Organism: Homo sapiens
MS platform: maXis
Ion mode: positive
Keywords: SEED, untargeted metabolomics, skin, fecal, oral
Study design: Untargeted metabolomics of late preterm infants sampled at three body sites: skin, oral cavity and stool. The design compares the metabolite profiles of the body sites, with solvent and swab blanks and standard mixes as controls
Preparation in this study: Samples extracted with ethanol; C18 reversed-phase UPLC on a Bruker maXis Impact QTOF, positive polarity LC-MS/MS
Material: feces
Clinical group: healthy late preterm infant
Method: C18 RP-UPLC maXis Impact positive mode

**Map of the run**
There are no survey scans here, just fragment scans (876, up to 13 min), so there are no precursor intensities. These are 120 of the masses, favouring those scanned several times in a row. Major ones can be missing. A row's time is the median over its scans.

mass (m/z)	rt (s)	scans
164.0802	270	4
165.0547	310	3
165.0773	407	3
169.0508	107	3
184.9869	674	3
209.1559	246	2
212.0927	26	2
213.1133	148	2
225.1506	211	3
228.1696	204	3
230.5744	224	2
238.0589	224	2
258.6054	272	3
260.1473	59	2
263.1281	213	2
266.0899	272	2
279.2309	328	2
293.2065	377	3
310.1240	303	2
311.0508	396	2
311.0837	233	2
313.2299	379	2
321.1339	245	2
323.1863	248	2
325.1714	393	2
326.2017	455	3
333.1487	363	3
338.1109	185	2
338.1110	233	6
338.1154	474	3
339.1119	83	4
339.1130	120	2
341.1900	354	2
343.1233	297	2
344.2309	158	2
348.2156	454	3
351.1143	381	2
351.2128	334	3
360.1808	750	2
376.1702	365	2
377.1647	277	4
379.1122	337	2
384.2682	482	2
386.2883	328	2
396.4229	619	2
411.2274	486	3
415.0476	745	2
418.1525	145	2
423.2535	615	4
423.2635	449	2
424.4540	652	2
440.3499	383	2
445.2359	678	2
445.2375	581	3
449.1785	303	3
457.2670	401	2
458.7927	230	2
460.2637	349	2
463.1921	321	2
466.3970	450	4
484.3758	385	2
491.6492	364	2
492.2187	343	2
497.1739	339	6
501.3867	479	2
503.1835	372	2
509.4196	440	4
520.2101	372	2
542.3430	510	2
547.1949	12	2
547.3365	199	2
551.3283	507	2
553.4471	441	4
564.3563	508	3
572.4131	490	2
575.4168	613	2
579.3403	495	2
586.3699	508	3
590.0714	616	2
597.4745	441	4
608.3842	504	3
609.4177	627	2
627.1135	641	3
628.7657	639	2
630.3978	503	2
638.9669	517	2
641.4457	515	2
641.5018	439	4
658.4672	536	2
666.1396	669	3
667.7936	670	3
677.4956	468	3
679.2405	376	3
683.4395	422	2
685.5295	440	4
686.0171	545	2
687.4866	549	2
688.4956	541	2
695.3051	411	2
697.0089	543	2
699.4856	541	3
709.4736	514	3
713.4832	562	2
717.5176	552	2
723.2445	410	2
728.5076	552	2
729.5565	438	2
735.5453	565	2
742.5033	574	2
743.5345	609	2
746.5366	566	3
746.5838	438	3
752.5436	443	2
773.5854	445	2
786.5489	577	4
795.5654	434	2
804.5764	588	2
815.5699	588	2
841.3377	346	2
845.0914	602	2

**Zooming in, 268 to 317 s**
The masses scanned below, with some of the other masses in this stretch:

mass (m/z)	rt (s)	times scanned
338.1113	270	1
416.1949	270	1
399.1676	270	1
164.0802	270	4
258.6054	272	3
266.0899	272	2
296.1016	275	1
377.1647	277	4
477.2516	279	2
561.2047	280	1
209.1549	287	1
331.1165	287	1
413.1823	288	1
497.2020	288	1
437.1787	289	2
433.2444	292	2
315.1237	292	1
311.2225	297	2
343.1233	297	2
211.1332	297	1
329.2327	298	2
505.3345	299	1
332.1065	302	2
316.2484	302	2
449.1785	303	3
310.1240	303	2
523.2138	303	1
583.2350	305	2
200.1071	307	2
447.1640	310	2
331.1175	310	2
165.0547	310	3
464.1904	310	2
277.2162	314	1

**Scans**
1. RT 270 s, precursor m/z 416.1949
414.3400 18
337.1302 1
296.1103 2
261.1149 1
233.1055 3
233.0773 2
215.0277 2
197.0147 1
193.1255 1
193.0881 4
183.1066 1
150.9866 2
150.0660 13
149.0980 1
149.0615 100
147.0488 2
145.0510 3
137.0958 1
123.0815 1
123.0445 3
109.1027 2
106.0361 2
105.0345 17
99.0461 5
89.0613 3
Ion C19H30NO9+, likely [M+NH4]+ of C19H26O9; structure open. Likely class: Benzene and substituted derivatives.
Peak assignments:
m/z 99.0461 C5H7O2+
m/z 105.0345 C7H5O+
m/z 149.0615 C9H9O2+
m/z 193.0881 C11H13O3+
Chance of each structure for C19H26O9 [M+NH4]+:
0.21 O=C(CCC(=O)OCCOCCOC(=O)c1ccccc1)OCCOCCO (in silico)
0.79 something else

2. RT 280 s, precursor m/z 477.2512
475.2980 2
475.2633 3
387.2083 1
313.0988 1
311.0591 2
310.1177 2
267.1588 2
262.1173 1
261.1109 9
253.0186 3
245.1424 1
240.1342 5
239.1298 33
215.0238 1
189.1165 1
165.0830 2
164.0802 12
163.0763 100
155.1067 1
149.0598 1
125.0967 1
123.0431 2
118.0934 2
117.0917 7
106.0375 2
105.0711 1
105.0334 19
Ion formula C26H37O8+; adduct and structure open. Likely class: Benzene and substituted derivatives.
Peak assignments:
m/z 105.0334 C7H5O+
m/z 117.0917 C6H13O2+
m/z 163.0763 C10H11O2+
m/z 239.1298 C13H19O4+

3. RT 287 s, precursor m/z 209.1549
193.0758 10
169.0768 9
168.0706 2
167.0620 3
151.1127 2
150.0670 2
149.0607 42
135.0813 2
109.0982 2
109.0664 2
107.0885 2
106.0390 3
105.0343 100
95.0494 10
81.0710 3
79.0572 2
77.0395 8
Ion formula C13H21O2+; adduct and structure open.
Peak assignments:
m/z 77.0395 C6H5+
m/z 95.0494 C6H7O+
m/z 105.0343 C7H5O+

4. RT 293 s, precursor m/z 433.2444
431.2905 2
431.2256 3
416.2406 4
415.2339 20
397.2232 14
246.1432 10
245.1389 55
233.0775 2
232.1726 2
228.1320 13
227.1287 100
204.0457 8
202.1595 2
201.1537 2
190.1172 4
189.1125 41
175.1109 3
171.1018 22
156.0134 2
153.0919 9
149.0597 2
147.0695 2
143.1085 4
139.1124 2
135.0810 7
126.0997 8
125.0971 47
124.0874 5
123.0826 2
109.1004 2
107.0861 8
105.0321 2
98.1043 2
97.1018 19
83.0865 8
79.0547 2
Ion formula probably C21H37O9+.
Peak assignments:
m/z 83.0865 C6H11+
m/z 97.1018 C7H13+
m/z 107.0861 C8H11+
m/z 125.0971 C8H13O+
m/z 135.0810 C9H11O+
m/z 153.0919 C9H13O2+
m/z 171.1018 C9H15O3+
m/z 189.1125 C9H17O4+
m/z 227.1287 C12H19O4+
m/z 245.1389 C12H21O5+
m/z 397.2232 C21H33O7+ (2 H2O lost)
m/z 415.2339 C21H35O8+ (H2O lost)

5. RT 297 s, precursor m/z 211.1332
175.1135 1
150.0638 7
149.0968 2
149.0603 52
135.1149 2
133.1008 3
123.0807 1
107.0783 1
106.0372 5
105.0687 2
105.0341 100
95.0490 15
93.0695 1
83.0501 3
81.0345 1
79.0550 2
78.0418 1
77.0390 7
Ion C12H19O3+, likely [M+H]+ of C12H18O3; structure open.
Peak assignments:
m/z 77.0390 C6H5+
m/z 95.0490 C6H7O+
m/z 105.0341 C7H5O+
m/z 149.0603 C9H9O2+

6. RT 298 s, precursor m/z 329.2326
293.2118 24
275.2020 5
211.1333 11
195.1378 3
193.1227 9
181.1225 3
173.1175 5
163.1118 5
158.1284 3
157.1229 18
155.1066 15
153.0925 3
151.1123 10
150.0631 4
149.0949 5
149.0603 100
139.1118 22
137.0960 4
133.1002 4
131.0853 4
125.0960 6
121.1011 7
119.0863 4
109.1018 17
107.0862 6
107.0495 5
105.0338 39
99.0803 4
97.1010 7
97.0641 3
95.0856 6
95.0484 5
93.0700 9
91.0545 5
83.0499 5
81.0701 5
Ion C18H33O5+, likely [M+H]+ of C18H32O5; structure open.
Peak assignments:
m/z 81.0701 C6H9+
m/z 83.0499 C5H7O+
m/z 91.0545 C7H7+
m/z 93.0700 C7H9+
m/z 95.0856 C7H11+
m/z 97.1010 C7H13+
m/z 99.0803 C6H11O+
m/z 105.0338 C7H5O+
m/z 107.0495 C7H7O+
m/z 107.0862 C8H11+
m/z 109.1018 C8H13+
m/z 119.0863 C9H11+
m/z 121.1011 C9H13+
m/z 125.0960 C8H13O+
m/z 139.1118 C9H15O+
m/z 149.0603 C9H9O2+
m/z 151.1123 C10H15O+
m/z 155.1066 C9H15O2+
m/z 157.1229 C9H17O2+
m/z 163.1118 C11H15O+
m/z 173.1175 C9H17O3+
m/z 211.1333 C12H19O3+
m/z 275.2020 C18H27O2+ (3 H2O lost)
m/z 293.2118 C18H29O3+ (2 H2O lost)

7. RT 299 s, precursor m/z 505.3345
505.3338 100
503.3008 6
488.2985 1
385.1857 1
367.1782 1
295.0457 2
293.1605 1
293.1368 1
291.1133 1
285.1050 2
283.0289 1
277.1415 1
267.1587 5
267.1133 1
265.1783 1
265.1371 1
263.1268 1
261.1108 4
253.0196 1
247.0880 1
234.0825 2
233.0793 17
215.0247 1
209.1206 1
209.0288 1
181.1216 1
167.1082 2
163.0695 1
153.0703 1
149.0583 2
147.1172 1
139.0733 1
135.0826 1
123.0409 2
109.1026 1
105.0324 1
Small ions: 135.0826 C9H11O+, 109.1026 C8H13+.

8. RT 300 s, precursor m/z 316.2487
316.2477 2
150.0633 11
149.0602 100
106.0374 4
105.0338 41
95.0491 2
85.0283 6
Ion formula probably C17H34NO4+.
Peak assignments:
m/z 85.0283 C4H5O2+
m/z 105.0338 C7H5O+
m/z 149.0602 C9H9O2+
m/z 316.2477 C17H34NO4+ (precursor)

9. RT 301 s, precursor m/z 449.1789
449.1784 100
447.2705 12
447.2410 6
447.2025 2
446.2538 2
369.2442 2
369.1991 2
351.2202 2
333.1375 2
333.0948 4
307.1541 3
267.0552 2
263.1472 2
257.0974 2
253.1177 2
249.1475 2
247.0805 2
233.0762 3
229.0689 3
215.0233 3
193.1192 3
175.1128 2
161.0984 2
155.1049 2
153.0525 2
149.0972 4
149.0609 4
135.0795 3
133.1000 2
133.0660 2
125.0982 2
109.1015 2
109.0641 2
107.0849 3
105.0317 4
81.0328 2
Ion formula probably C21H30NaO9+. This scan alone may not settle the call.
Peak assignments:
m/z 105.0317 C5H6NaO+
m/z 109.0641 C5H10NaO+
m/z 109.1015 C8H13+
m/z 125.0982 C8H13O+
m/z 133.0660 C9H9O+
m/z 135.0795 C7H12NaO+
m/z 149.0609 C9H9O2+
m/z 149.0972 C10H13O+
m/z 153.0525 C6H10NaO3+
m/z 155.1049 C7H16NaO2+
m/z 161.0984 C11H13O+
m/z 175.1128 C12H15O+
m/z 229.0689 C8H14NaO6+
m/z 247.0805 C8H16NaO7+
m/z 249.1475 C13H22NaO3+
m/z 333.0948 C15H18NaO7+
m/z 333.1375 C18H21O6+
m/z 449.1784 C21H30NaO9+ (precursor)

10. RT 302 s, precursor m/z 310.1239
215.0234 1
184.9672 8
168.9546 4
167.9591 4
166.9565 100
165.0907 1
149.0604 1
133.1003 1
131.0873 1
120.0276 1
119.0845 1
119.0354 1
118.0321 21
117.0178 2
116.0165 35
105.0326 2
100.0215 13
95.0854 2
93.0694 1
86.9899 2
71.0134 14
Ion formula probably C12H25NO4PS+.
Peak assignments:
m/z 100.0215 C4H6NS+
m/z 116.0165 C4H6NOS+
m/z 118.0321 C4H8NOS+
m/z 166.9565 C3H4O4PS+
Chance of each structure for C12H24NO4PS [M+H]+:
0.13 CCCCOP(=O)(OCCCC)SC=CC(=O)NC (in silico)
0.87 something else

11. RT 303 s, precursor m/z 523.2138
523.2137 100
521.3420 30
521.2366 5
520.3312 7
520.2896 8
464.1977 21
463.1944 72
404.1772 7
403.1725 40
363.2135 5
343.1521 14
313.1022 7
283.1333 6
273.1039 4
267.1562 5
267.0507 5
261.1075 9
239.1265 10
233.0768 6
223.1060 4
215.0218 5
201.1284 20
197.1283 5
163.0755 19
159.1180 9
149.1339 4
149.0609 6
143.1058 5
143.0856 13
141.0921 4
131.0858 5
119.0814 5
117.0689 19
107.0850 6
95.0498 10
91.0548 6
Precursor loses C2H4O2 to 463.1944, C6H12O6 to 343.1521. Small ions: 159.1180 C12H15+, 149.1339 C11H17+, 119.0814 C4H11N2O2+, 91.0548 C7H7+.

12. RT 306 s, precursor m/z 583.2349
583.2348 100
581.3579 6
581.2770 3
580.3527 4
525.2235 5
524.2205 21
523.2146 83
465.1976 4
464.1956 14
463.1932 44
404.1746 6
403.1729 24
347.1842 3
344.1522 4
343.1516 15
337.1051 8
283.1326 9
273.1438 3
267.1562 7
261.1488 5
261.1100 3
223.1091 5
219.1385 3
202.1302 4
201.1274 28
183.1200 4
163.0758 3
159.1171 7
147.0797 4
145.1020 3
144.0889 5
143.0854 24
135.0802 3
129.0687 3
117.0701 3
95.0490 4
Precursor loses C2H4O2 to 523.2146, C6H12O6 to 403.1729.

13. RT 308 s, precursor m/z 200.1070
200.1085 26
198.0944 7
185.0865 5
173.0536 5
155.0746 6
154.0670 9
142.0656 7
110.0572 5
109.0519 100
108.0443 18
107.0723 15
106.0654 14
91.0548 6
[M+H]+ of C13H13NO; a weak lead is 3-(4-methylanilino)phenol, Cc1ccc(Nc2cccc(O)c2)cc1 or something close to it. Likely class: Benzene and substituted derivatives.
Peak assignments:
m/z 91.0548 C7H7+
m/z 106.0654 C7H8N+ (C6H6O lost)
m/z 108.0443 C6H6NO+ (C7H8 lost)
m/z 142.0656 C10H8N+ (C3H6O lost)
m/z 154.0670 C11H8N+ (C2H6O lost)
m/z 200.1085 C13H14NO+ (precursor)

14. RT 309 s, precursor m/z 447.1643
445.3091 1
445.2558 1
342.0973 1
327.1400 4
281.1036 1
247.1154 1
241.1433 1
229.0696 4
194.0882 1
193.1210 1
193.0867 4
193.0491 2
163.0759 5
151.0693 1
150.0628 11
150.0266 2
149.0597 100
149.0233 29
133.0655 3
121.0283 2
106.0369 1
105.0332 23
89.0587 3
Ion C23H27O9+, likely [M+H]+ of C23H26O9; structure open. Likely class: Benzene and substituted derivatives.
Peak assignments:
m/z 105.0332 C7H5O+
m/z 149.0233 C8H5O3+
m/z 149.0597 C9H9O2+
m/z 163.0759 C10H11O2+
m/z 193.0867 C11H13O3+
Chance of each structure for C23H26O9 [M+H]+:
0.13 O=C(OCCOCCOCCOCCOC(=O)c1ccccc1C(=O)O)c1ccccc1 (in silico)
0.06 O=C(OCCOCCOC(=O)c1ccccc1C(=O)OCCOCCO)c1ccccc1 (in silico)
0.81 something else

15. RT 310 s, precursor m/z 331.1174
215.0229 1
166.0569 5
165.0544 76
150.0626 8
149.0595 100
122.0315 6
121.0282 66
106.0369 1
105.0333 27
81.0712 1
Ion C18H19O6+, likely [M+H]+ of C18H18O6; structure open. Likely class: Benzene and substituted derivatives.
Peak assignments:
m/z 105.0333 C7H5O+
m/z 121.0282 C7H5O2+
m/z 149.0595 C9H9O2+
Chance of each structure for C18H18O6 [M+H]+:
0.17 O=C(OCCOCCOC(=O)c1ccc(O)cc1)c1ccccc1 (in silico)
0.06 O=C(OCCOCCOC(=O)c1ccccc1O)c1ccccc1 (in silico)
0.77 something else

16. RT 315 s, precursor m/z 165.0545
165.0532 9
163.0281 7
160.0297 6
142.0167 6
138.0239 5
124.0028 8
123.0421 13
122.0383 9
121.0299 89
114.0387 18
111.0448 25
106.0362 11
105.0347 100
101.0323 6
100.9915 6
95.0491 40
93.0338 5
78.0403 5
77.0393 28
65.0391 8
Ion formula C9H9O3+; adduct and structure open.
Peak assignments:
m/z 65.0391 C5H5+
m/z 77.0393 C6H5+ (C3H4O3 lost)
m/z 93.0338 C6H5O+ (C3H4O2 lost)
m/z 95.0491 C6H7O+ (C3H2O2 lost)
m/z 105.0347 C7H5O+ (C2H4O2 lost)
m/z 111.0448 C6H7O2+ (C3H2O lost)
m/z 121.0299 C7H5O2+ (C2H4O lost)

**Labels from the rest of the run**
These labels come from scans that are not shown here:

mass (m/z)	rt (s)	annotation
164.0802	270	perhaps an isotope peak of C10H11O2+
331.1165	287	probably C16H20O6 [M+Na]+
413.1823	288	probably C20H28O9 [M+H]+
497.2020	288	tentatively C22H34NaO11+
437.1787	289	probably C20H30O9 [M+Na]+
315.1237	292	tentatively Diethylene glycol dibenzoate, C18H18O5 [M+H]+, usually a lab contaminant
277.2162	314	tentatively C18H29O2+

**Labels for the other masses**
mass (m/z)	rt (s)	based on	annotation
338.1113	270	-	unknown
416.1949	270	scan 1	probably C19H26O9 [M+NH4]+
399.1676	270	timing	probably [M+H]+ of the molecule that gives 416.1949 (C19H26O9)
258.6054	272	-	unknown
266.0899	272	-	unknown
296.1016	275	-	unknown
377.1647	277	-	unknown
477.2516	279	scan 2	C26H37O8+
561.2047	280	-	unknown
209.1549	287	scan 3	C13H21O2+
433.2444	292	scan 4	tentatively C21H37O9+
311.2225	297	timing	probably [M+H-H2O]+ of the molecule that gives 329.2327 (C18H32O5)
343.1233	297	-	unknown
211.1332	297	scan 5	probably C12H18O3 [M+H]+
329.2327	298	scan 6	probably C18H32O5 [M+H]+
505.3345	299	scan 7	unknown
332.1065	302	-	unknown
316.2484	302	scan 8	tentatively C17H34NO4+
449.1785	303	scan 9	tentatively C21H30NaO9+
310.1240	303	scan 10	tentatively C12H25NO4PS+
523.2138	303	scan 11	unknown
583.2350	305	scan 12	unknown
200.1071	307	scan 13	tentatively 3-(4-methylanilino)phenol or an isomer, C13H13NO [M+H]+
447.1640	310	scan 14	probably C23H26O9 [M+H]+
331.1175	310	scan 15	probably C18H18O6 [M+H]+
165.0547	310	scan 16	C9H9O3+
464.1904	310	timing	probably [M+NH4]+ of the molecule that gives 447.1640 (C23H26O9)

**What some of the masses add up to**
- At 270 s, 2 masses probably come from one molecule, C19H26O9: 416.1949 [M+NH4]+ and 399.1676 [M+H]+.
- At 298 s, 2 masses probably come from one molecule, C18H32O5: 329.2327 [M+H]+ and 311.2225 [M+H-H2O]+.
- At 310 s, 2 masses probably come from one molecule, C23H26O9: 447.1640 [M+H]+ and 464.1904 [M+NH4]+.